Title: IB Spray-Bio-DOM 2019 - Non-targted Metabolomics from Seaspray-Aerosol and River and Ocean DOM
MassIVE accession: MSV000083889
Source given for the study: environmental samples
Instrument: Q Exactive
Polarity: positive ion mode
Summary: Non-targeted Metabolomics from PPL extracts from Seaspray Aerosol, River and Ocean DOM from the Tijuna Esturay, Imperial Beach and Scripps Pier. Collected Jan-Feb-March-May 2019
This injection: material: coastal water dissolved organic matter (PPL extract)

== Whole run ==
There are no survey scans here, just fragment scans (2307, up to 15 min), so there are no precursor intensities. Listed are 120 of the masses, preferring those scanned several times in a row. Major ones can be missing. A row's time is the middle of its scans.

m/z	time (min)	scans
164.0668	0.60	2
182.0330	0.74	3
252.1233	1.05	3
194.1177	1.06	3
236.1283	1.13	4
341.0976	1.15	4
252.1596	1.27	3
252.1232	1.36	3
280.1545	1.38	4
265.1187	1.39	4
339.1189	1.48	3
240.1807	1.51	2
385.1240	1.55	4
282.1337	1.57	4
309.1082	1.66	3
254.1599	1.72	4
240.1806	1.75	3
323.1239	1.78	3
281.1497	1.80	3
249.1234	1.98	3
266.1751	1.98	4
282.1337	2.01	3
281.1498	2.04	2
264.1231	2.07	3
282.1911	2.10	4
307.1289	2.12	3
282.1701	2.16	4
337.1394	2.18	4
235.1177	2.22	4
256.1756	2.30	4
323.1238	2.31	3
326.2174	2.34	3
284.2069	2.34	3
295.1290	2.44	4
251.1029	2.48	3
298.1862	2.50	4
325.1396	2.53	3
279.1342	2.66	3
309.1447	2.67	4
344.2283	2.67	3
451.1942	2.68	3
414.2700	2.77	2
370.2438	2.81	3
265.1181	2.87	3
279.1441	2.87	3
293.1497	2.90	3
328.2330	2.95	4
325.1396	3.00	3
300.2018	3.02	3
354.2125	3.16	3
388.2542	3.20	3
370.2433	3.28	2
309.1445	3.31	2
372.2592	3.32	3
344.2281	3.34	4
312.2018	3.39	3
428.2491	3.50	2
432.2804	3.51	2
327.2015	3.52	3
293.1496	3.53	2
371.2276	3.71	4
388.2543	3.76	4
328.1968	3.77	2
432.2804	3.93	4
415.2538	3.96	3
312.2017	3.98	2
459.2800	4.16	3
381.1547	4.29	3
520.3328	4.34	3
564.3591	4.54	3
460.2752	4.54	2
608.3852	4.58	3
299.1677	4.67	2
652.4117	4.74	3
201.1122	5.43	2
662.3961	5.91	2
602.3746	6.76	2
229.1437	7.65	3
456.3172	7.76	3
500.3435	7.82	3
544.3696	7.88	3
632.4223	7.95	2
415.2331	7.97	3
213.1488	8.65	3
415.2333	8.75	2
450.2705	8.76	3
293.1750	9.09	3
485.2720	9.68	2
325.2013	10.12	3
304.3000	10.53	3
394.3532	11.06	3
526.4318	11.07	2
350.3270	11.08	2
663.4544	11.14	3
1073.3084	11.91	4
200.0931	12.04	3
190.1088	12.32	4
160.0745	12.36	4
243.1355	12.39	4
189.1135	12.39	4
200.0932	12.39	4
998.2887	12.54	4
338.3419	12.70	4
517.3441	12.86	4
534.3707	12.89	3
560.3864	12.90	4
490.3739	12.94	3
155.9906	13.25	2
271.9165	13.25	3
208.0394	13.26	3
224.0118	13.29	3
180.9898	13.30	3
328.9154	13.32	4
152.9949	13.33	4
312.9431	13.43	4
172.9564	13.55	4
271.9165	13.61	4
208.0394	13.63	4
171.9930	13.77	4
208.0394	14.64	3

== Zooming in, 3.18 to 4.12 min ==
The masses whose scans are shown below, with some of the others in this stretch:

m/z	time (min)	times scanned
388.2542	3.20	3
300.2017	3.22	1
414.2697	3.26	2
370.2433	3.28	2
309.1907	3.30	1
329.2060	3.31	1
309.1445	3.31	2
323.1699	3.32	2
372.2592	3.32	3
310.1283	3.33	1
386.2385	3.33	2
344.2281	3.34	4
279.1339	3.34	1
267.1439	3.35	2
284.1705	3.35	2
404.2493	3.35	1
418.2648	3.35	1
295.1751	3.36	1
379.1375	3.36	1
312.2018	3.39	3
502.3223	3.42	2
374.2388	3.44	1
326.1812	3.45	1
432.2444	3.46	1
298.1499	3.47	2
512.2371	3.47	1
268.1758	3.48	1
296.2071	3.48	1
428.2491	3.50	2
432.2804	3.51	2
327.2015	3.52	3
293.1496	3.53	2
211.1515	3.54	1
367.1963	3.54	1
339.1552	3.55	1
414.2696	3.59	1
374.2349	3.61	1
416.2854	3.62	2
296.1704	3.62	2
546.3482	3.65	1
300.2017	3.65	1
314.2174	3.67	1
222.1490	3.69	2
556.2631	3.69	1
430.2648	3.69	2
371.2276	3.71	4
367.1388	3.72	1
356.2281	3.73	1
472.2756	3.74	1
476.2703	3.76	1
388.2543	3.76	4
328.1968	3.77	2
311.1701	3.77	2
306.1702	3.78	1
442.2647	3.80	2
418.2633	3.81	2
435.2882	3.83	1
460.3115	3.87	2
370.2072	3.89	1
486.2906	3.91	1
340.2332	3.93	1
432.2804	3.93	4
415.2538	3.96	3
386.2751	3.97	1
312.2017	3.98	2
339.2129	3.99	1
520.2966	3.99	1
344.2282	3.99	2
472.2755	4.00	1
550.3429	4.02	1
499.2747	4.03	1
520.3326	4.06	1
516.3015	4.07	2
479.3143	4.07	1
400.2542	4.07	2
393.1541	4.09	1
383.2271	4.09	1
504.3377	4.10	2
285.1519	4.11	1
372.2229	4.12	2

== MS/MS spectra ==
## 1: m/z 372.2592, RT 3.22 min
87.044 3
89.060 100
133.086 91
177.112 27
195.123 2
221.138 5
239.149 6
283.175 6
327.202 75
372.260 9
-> C16H38NO8+; most likely C16H34O8 as [M+NH4]+. No structure assigned. (p = 0.96).
Assigned peaks:
89.060 C4H9O2+
177.112 C8H17O4+
239.149 C10H23O6+
283.175 C12H27O7+
327.202 C14H31O8+
372.260 C16H38NO8+ (precursor)
Chance of each structure for C16H34O8 [M+NH4]+:
0.20 CCOCCOCCOCCOCCOCCOCCOCCO
0.80 something else

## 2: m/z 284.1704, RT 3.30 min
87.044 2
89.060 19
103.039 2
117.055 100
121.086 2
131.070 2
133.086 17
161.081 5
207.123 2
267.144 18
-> [M+NH4]+ of C11H22O7; best candidate, uncertain: COC(=O)COCCOCCOCCOCCO. (p = 0.69). Class: Carboxylic acids and derivatives.
Assigned peaks:
89.060 C4H9O2+
117.055 C5H9O3+
267.144 C11H23O7+
Chance of each structure for C11H22O7 [M+NH4]+:
0.69 COC(=O)COCCOCCOCCOCCO
0.31 something else

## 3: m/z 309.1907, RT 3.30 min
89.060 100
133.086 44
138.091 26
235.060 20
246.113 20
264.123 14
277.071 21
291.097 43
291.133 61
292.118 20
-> Composition C14H29O7+; not identified further. This scan alone may not settle the call.

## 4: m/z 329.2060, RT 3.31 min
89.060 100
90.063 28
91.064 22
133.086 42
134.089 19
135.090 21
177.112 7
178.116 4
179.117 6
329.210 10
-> Low-mass fragments fit 89.060 C4H9O2+. Often a marker: 89.060 (polyethylene glycol unit); isomers are possible.

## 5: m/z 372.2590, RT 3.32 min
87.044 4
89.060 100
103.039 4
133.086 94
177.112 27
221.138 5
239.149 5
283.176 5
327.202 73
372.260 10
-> C16H38NO8+; most likely C16H34O8 as [M+NH4]+. No structure assigned. (p = 0.96).
Assigned peaks:
89.060 C4H9O2+
177.112 C8H17O4+
239.149 C10H23O6+
283.176 C12H27O7+
327.202 C14H31O8+
372.260 C16H38NO8+ (precursor)
Chance of each structure for C16H34O8 [M+NH4]+:
0.20 CCOCCOCCOCCOCCOCCOCCOCCO
0.80 something else

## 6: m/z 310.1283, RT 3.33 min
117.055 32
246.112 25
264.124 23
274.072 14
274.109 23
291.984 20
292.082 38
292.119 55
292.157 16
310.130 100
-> C15H20NO6+; most likely C15H19NO6 as [M+H]+. No structure assigned. (p = 0.88).
Assigned peaks:
117.055 C5H9O3+
246.112 C14H16NO3+
264.124 C14H18NO4+
292.119 C15H18NO5+
310.130 C15H20NO6+ (precursor)

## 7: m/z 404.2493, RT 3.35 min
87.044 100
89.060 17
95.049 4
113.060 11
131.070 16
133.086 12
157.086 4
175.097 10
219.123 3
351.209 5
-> Tentative composition C16H38NO10+. This ion alone may not settle the call. (p = 0.63).
Assigned peaks:
87.044 C4H7O2+
89.060 C4H9O2+
113.060 C6H9O2+
131.070 C6H11O3+
157.086 C8H13O3+
175.097 C8H15O4+

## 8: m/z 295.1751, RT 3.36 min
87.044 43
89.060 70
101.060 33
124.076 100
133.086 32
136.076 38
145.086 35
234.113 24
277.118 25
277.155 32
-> Low-mass fragments fit 145.086 C7H13O3+, 136.076 C8H10NO+, 124.076 C7H10NO+, 101.060 C5H9O2+, 89.060 C4H9O2+, 87.044 C4H7O2+. Often a marker: 136.076 (tyrosine immonium), 89.060 (polyethylene glycol unit); isomers are possible.

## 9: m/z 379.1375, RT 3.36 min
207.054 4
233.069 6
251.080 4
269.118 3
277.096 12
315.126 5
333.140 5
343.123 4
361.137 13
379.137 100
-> Tentative composition C19H23O8+. This scan alone may not settle the call.

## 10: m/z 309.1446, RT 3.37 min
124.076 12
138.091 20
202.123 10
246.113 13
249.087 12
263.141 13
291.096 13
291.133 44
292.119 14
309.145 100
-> Composition C15H21N2O5+; not identified further. (p = 0.99).
Assigned peaks:
124.076 C7H10NO+
138.091 C8H12NO+
202.123 C13H16NO+
246.113 C14H16NO3+
249.087 C12H13N2O4+
291.133 C15H19N2O4+
292.119 C15H18NO5+
309.145 C15H21N2O5+ (precursor)

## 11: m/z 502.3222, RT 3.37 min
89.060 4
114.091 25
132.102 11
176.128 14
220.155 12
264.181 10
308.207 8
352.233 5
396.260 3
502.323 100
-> Tentative composition C22H48NO11+. (p = 0.67).
Assigned peaks:
89.060 C4H9O2+
114.091 C6H12NO+
132.102 C6H14NO2+
176.128 C8H18NO3+
220.155 C10H22NO4+
264.181 C12H26NO5+
308.207 C14H30NO6+
352.233 C16H34NO7+
396.260 C18H38NO8+
502.323 C22H48NO11+ (precursor)

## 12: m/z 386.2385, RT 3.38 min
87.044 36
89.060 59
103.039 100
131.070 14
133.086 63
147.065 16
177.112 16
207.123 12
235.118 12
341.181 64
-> C16H36NO9+; most likely C16H32O9 as [M+NH4]+. No structure assigned. (p = 0.97).
Assigned peaks:
87.044 C4H7O2+
89.060 C4H9O2+
103.039 C4H7O3+
131.070 C6H11O3+
147.065 C6H11O4+
177.112 C8H17O4+
207.123 C9H19O5+
341.181 C14H29O9+
Chance of each structure for C16H32O9 [M+NH4]+:
0.14 CCOC(=O)COCCOCCOCCOCCOCCOCCO
0.86 something else

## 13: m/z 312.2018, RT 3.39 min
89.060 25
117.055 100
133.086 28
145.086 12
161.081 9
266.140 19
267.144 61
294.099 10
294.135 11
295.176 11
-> C13H30NO7+; most likely C13H26O7 as [M+NH4]+. No structure assigned. (p = 0.95).
Assigned peaks:
89.060 C4H9O2+
117.055 C5H9O3+
145.086 C7H13O3+
161.081 C7H13O4+
267.144 C11H23O7+
295.176 C13H27O7+
Chance of each structure for C13H26O7 [M+NH4]+:
0.11 CCOCCOCCOCCOCCOCC(=O)OC
0.89 something else

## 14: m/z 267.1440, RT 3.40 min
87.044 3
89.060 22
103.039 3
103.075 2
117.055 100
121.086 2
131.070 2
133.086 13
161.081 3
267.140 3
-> Appears at about the same time as scan 2, and together they fit one molecule, C11H22O7, as [M+NH4]+ there and [M+H]+ here. So this ion is probably C11H23O7+.
Assigned peaks:
89.060 C4H9O2+
117.055 C5H9O3+

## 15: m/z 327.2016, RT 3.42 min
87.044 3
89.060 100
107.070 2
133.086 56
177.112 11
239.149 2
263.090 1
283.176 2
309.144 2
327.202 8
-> Composition C14H31O8+; not identified further. (p = 1.00).
Assigned peaks:
89.060 C4H9O2+
177.112 C8H17O4+
327.202 C14H31O8+ (precursor)

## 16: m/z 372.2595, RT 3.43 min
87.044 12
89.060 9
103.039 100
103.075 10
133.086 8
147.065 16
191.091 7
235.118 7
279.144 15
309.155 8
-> C16H38NO8+; most likely C16H34O8 as [M+NH4]+. No structure assigned. (p = 0.79).
Assigned peaks:
87.044 C4H7O2+
89.060 C4H9O2+
103.039 C4H7O3+
103.075 C5H11O2+
147.065 C6H11O4+
191.091 C8H15O5+
Chance of each structure for C16H34O8 [M+NH4]+:
0.13 CCOCCOCCOCCOCCOCCOCCOCCO
0.87 something else

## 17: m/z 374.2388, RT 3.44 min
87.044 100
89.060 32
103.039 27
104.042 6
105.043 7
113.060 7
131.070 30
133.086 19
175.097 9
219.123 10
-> Tentative composition C15H36NO9+. (p = 0.66).
Assigned peaks:
87.044 C4H7O2+
89.060 C4H9O2+
103.039 C4H7O3+
113.060 C6H9O2+
131.070 C6H11O3+
175.097 C8H15O4+
Chance of each structure for C15H32O9 [M+NH4]+:
0.41 COC(O)COCCOCCOCCOCCOCCOCCO
0.59 something else

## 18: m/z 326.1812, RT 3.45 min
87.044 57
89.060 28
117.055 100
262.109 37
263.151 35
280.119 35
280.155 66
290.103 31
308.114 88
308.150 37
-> Tentative composition C13H28NO8+. This scan alone may not settle the call.

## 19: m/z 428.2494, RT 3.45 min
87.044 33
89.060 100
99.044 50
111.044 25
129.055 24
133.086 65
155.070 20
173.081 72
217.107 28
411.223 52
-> C18H38NO10+; most likely C18H34O10 as [M+NH4]+. No structure assigned. (p = 0.97).
Assigned peaks:
87.044 C4H7O2+
89.060 C4H9O2+
99.044 C5H7O2+
111.044 C6H7O2+
129.055 C6H9O3+
155.070 C8H11O3+
173.081 C8H13O4+
217.107 C10H17O5+
411.223 C18H35O10+

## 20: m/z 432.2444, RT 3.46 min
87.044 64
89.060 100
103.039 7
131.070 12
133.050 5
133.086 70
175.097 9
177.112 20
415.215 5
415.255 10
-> Tentative composition C17H38NO11+. (p = 0.70).
Assigned peaks:
87.044 C4H7O2+
89.060 C4H9O2+
103.039 C4H7O3+
131.070 C6H11O3+
133.050 C5H9O4+
175.097 C8H15O4+
177.112 C8H17O4+
Chance of each structure for C17H34O11 [M+NH4]+:
0.07 O=C(O)OCCOCCOCCOCCOCCOCCOCCOCCO
0.03 O=C(O)C(O)COCCOCCOCCOCCOCCOCCOCCO
0.90 something else

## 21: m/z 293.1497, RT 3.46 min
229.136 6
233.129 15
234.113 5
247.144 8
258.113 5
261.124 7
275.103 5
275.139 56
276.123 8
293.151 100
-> Composition C15H21N2O4+; not identified further. (p = 1.00).
Assigned peaks:
233.129 C13H17N2O2+
234.113 C13H16NO3+
247.144 C14H19N2O2+
258.113 C15H16NO3+
261.124 C14H17N2O3+
275.139 C15H19N2O3+
276.123 C15H18NO4+
293.151 C15H21N2O4+ (precursor)

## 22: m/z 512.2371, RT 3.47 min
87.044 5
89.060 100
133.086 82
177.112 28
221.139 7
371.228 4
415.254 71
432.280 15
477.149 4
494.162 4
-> [M+NH4]+ of C18H38O13S, probably O=S(=O)(O)OCCOCCOCCOCCOCCOCCOCCOCCOCCO. (p = 0.71).
Assigned peaks:
87.044 C4H7O2+
89.060 C4H9O2+
177.112 C8H17O4+
221.139 C10H21O5+
415.254 C18H39O10+
Chance of each structure for C18H38O13S [M+NH4]+:
0.71 O=S(=O)(O)OCCOCCOCCOCCOCCOCCOCCOCCOCCO
0.29 something else

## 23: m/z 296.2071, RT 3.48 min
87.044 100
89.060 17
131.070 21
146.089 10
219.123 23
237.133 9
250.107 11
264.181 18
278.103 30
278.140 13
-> Tentative composition C13H30NO6+. (p = 0.75).
Assigned peaks:
87.044 C4H7O2+
89.060 C4H9O2+
131.070 C6H11O3+
219.123 C10H19O5+
237.133 C10H21O6+
264.181 C12H26NO5+

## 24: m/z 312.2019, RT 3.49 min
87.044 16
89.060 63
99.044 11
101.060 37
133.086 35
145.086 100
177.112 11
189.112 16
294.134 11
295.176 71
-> C13H30NO7+; most likely C13H26O7 as [M+NH4]+. No structure assigned. (p = 1.00).
Assigned peaks:
87.044 C4H7O2+
89.060 C4H9O2+
99.044 C5H7O2+
101.060 C5H9O2+
145.086 C7H13O3+
177.112 C8H17O4+
295.176 C13H27O7+
Chance of each structure for C13H26O7 [M+NH4]+:
0.22 CCOC(=O)CCOCCOCCOCCOCCO
0.78 something else

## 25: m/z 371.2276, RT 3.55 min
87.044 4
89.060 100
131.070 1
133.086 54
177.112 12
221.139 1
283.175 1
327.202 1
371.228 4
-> Composition C16H35O9+; not identified further. (p = 0.99). Class: Organooxygen compounds.
Assigned peaks:
87.044 C4H7O2+
89.060 C4H9O2+
177.112 C8H17O4+
371.228 C16H35O9+ (precursor)

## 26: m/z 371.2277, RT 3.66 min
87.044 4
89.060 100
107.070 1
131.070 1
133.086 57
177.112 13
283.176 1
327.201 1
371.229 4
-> Composition C16H35O9+; not identified further. (p = 0.99). Class: Organooxygen compounds. May be an in-source fragment.
Assigned peaks:
87.044 C4H7O2+
89.060 C4H9O2+
177.112 C8H17O4+
371.229 C16H35O9+ (precursor)

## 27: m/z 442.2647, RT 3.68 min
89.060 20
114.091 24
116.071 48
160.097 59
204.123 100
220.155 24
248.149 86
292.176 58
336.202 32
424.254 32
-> Tentative composition C19H40NO10+. (p = 0.84).
Assigned peaks:
89.060 C4H9O2+
114.091 C6H12NO+
116.071 C5H10NO2+
160.097 C7H14NO3+
204.123 C9H18NO4+
220.155 C10H22NO4+
248.149 C11H22NO5+
292.176 C13H26NO6+
336.202 C15H30NO7+
424.254 C19H38NO9+

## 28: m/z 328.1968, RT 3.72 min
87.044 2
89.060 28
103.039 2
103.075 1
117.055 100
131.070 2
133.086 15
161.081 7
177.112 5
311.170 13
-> [M+NH4]+ of C13H26O8, probably COC(=O)COCCOCCOCCOCCOCCO. (p = 0.73). Class: Carboxylic acids and derivatives.
Assigned peaks:
89.060 C4H9O2+
117.055 C5H9O3+
161.081 C7H13O4+
177.112 C8H17O4+
311.170 C13H27O8+
Chance of each structure for C13H26O8 [M+NH4]+:
0.73 COC(=O)COCCOCCOCCOCCOCCO
0.27 something else

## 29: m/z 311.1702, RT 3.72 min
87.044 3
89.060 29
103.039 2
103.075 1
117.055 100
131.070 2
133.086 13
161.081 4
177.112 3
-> Elutes with scan 28, and together they fit one molecule, C13H26O8, as [M+NH4]+ there and [M+H]+ here. So this ion is probably C13H27O8+.
Assigned peaks:
89.060 C4H9O2+
117.055 C5H9O3+
161.081 C7H13O4+

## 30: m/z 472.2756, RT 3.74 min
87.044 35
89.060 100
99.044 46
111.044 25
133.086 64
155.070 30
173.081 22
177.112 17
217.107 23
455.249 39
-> C20H42NO11+; most likely C20H38O11 as [M+NH4]+. No structure assigned. (p = 0.94).
Assigned peaks:
87.044 C4H7O2+
89.060 C4H9O2+
99.044 C5H7O2+
111.044 C6H7O2+
155.070 C8H11O3+
173.081 C8H13O4+
177.112 C8H17O4+
217.107 C10H17O5+
455.249 C20H39O11+
Chance of each structure for C20H38O11 [M+NH4]+:
0.12 OCCOCCOCCOCCOC1COC2C(OCCOCCOCCO)COC12 (in silico)
0.03 OCCOCCOCCOCCOC=COC=COCCOCCOCCOCCO (in silico)
0.85 something else

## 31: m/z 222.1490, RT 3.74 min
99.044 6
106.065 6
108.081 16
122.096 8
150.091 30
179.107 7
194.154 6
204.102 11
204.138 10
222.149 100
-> Composition C13H20NO2+; not identified further. (p = 1.00).
Assigned peaks:
99.044 C5H7O2+
106.065 C7H8N+
108.081 C7H10N+
122.096 C8H12N+
150.091 C9H12NO+
179.107 C11H15O2+
194.154 C12H20NO+
204.138 C13H18NO+
222.149 C13H20NO2+ (precursor)

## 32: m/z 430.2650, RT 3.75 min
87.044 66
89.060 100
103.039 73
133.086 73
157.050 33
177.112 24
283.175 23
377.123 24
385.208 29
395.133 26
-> C18H40NO10+; most likely C18H36O10 as [M+NH4]+. No structure assigned. (p = 0.94).
Assigned peaks:
87.044 C4H7O2+
89.060 C4H9O2+
103.039 C4H7O3+
157.050 C7H9O4+
177.112 C8H17O4+
283.175 C12H27O7+
385.208 C16H33O10+

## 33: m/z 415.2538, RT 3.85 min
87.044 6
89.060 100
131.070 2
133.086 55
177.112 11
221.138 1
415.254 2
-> Level 3: C18H38O10 | [M+H]+ | Nonaethylene glycol or isomer | OCCOCCOCCOCCOCCOCCOCCOCCOCCO.
Assigned peaks:
87.044 C4H7O2+
89.060 C4H9O2+
131.070 C6H11O3+
177.112 C8H17O4+
221.138 C10H21O5+
415.254 C18H39O10+ (precursor)

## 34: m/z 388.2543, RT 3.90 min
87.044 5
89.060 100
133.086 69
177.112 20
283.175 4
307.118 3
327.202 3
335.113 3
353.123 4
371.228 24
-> [M+NH4]+ of C16H34O9; best candidate, uncertain: Octaethylene glycol, OCCOCCOCCOCCOCCOCCOCCOCCO. (p = 0.60).
Assigned peaks:
87.044 C4H7O2+
89.060 C4H9O2+
177.112 C8H17O4+
371.228 C16H35O9+
Chance of each structure for C16H34O9 [M+NH4]+:
0.60 Octaethylene glycol, OCCOCCOCCOCCOCCOCCOCCOCCO
0.40 something else

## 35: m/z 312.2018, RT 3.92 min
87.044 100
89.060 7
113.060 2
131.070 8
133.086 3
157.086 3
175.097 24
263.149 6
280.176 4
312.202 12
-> C13H30NO7+; most likely C13H26O7 as [M+NH4]+. No structure assigned. (p = 0.99). Class: Organooxygen compounds.
Assigned peaks:
87.044 C4H7O2+
89.060 C4H9O2+
131.070 C6H11O3+
263.149 C12H23O6+
280.176 C12H26NO6+
312.202 C13H30NO7+ (precursor)
Chance of each structure for C13H26O7 [M+NH4]+:
0.18 COCCOCCOCCOCCOCCOC(C)=O
0.07 2-methoxy-1,4,7,10,13,16-hexaoxacyclooctadecane, COC1COCCOCCOCCOCCOCCO1
0.03 COCCOCCOCCOCCOCCOCC=O
0.72 something else

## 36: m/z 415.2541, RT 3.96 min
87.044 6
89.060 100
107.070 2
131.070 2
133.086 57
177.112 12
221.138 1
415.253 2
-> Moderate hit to Nonaethylene glycol, OCCOCCOCCOCCOCCOCCOCCOCCOCCO; C18H38O10 as [M+H]+. The formula is firmer than the structure.
Assigned peaks:
87.044 C4H7O2+
89.060 C4H9O2+
107.070 C4H11O3+
131.070 C6H11O3+
177.112 C8H17O4+
221.138 C10H21O5+
415.253 C18H39O10+ (precursor)

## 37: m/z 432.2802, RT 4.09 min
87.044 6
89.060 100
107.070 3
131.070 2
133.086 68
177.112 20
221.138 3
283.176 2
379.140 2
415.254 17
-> This mass peaks at the same time as that of scan 33, and together they fit one molecule, C18H38O10, as [M+H]+ there and [M+NH4]+ here. [M+NH4]+ of C18H38O10, probably Nonaethylene glycol, OCCOCCOCCOCCOCCOCCOCCOCCOCCO. (p = 0.72).
Assigned peaks:
87.044 C4H7O2+
89.060 C4H9O2+
177.112 C8H17O4+
415.254 C18H39O10+
Chance of each structure for C18H38O10 [M+NH4]+:
0.72 Nonaethylene glycol, OCCOCCOCCOCCOCCOCCOCCOCCOCCO
0.28 something else

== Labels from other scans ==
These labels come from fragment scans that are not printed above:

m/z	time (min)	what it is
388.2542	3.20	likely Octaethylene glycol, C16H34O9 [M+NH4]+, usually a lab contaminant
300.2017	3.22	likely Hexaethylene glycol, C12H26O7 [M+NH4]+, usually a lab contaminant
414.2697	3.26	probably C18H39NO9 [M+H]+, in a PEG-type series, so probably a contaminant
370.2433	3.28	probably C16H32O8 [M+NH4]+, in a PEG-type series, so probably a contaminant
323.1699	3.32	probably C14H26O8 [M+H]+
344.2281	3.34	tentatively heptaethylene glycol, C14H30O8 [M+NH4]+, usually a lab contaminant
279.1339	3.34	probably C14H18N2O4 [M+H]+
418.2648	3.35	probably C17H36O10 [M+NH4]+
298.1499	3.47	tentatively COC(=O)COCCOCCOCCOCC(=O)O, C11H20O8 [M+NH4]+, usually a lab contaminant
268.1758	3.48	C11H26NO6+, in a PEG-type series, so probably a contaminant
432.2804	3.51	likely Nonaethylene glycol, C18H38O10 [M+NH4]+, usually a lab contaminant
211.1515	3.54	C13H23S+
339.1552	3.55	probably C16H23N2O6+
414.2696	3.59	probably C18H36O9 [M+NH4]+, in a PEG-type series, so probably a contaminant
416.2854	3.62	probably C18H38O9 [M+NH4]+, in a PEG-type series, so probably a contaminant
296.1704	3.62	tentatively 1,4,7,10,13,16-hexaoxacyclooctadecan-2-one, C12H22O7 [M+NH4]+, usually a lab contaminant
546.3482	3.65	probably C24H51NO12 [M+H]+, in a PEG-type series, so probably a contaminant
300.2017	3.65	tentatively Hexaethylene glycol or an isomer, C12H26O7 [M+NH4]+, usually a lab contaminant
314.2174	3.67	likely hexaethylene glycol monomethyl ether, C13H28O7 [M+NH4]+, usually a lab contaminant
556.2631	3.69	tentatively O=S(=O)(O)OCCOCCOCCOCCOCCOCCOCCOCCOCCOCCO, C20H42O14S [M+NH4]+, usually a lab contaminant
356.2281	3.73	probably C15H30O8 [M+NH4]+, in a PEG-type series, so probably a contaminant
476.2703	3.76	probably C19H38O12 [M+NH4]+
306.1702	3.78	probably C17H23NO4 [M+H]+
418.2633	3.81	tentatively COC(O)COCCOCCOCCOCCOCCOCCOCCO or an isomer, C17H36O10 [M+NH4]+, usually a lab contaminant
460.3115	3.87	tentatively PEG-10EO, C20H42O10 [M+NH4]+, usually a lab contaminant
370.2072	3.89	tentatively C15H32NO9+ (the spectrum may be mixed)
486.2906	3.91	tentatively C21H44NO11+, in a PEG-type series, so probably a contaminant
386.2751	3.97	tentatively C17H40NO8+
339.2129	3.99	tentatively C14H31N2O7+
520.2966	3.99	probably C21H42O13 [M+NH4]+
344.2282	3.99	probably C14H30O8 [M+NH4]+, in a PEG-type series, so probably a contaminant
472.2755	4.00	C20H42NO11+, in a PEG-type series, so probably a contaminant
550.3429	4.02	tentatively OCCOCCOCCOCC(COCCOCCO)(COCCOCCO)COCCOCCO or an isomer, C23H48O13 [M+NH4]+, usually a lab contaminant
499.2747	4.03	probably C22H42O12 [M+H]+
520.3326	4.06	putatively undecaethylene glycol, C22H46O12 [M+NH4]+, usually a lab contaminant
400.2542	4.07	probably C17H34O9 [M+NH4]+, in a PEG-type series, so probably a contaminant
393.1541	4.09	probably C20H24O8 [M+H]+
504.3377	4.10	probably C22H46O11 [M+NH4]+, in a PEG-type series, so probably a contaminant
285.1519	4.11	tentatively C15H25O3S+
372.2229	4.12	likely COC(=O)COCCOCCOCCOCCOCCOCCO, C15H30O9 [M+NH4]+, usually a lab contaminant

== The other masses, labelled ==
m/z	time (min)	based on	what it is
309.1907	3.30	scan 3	probably C14H29O7+
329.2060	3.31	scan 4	unknown
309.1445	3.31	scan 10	C15H21N2O5+
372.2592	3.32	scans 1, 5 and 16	probably C16H34O8 [M+NH4]+, in a PEG-type series, so probably a contaminant
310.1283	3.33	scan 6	probably C15H19NO6 [M+H]+
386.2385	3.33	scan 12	probably C16H32O9 [M+NH4]+, in a PEG-type series, so probably a contaminant
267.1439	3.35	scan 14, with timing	probably [M+H]+ of the molecule that gives 284.1705 (tentatively COC(=O)COCCOCCOCCOCCO), usually a lab contaminant
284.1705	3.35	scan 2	tentatively COC(=O)COCCOCCOCCOCCO, C11H22O7 [M+NH4]+, usually a lab contaminant
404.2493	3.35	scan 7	tentatively C16H38NO10+
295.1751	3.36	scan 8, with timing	probably [M+H]+ of the molecule that gives 312.2018 (C13H26O7), in a PEG-type series, so probably a contaminant
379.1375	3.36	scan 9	tentatively C19H23O8+
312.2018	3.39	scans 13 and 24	probably C13H26O7 [M+NH4]+, in a PEG-type series, so probably a contaminant
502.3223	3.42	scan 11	tentatively C22H48NO11+, in a PEG-type series, so probably a contaminant
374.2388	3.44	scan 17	tentatively C15H36NO9+
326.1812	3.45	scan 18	tentatively C13H28NO8+
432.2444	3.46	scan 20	tentatively C17H38NO11+
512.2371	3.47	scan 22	likely O=S(=O)(O)OCCOCCOCCOCCOCCOCCOCCOCCOCCO, C18H38O13S [M+NH4]+, usually a lab contaminant
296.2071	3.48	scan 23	tentatively C13H30NO6+
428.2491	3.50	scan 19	probably C18H34O10 [M+NH4]+, in a PEG-type series, so probably a contaminant
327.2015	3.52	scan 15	C14H31O8+, in a PEG-type series, so probably a contaminant
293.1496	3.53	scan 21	C15H21N2O4+
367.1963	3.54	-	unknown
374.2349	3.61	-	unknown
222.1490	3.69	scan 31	C13H20NO2+
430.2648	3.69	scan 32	probably C18H36O10 [M+NH4]+, in a PEG-type series, so probably a contaminant
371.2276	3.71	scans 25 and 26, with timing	probably [M+H]+ of the molecule that gives 388.2543 (tentatively Octaethylene glycol), usually a lab contaminant
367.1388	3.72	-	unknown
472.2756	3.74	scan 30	probably C20H38O11 [M+NH4]+, in a PEG-type series, so probably a contaminant
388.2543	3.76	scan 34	tentatively Octaethylene glycol, C16H34O9 [M+NH4]+, usually a lab contaminant
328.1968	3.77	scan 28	likely COC(=O)COCCOCCOCCOCCOCCO, C13H26O8 [M+NH4]+, usually a lab contaminant
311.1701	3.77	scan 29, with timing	probably [M+H]+ of the molecule that gives 328.1968 (likely COC(=O)COCCOCCOCCOCCOCCO), usually a lab contaminant
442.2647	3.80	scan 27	tentatively C19H40NO10+, in a PEG-type series, so probably a contaminant
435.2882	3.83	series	likely an ethoxylated polymer, in a series 44.026 Da apart in neutral mass
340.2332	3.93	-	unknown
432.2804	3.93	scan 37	likely Nonaethylene glycol, C18H38O10 [M+NH4]+, usually a lab contaminant
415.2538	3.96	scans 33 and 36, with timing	probably [M+H]+ of the molecule that gives 432.2804 (likely Nonaethylene glycol), usually a lab contaminant
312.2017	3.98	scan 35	probably C13H26O7 [M+NH4]+, in a PEG-type series, so probably a contaminant
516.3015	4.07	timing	probably [M+NH4]+ of the molecule that gives 499.2747 (C22H42O12)
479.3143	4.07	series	likely an ethoxylated polymer, in a series 44.026 Da apart in neutral mass
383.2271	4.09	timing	probably [M+H]+ of the molecule that gives 400.2542 (C17H34O9), in a PEG-type series, so probably a contaminant

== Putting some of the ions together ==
- At 3.35 min, 2 masses probably come from one molecule, tentatively COC(=O)COCCOCCOCCOCCO (C11H22O7), usually a lab contaminant: 284.1705 [M+NH4]+ and 267.1439 [M+H]+.
- At 3.39 min, 2 masses probably come from one molecule, C13H26O7, in a PEG-type series, so probably a contaminant: 312.2018 [M+NH4]+ and 295.1751 [M+H]+.
- At 3.76 min, 2 masses probably come from one molecule, tentatively Octaethylene glycol (C16H34O9), usually a lab contaminant: 388.2543 [M+NH4]+ and 371.2276 [M+H]+.
- At 3.77 min, 2 masses probably come from one molecule, likely COC(=O)COCCOCCOCCOCCOCCO (C13H26O8), usually a lab contaminant: 328.1968 [M+NH4]+ and 311.1701 [M+H]+.
- At 3.93 min, 2 masses probably come from one molecule, likely Nonaethylene glycol (C18H38O10), usually a lab contaminant: 432.2804 [M+NH4]+ and 415.2538 [M+H]+.
- At 4.03 min, 2 masses probably come from one molecule, C22H42O12: 499.2747 [M+H]+ and 516.3015 [M+NH4]+.
- At 4.07 min, 2 masses probably come from one molecule, C17H34O9, in a PEG-type series, so probably a contaminant: 400.2542 [M+NH4]+ and 383.2271 [M+H]+.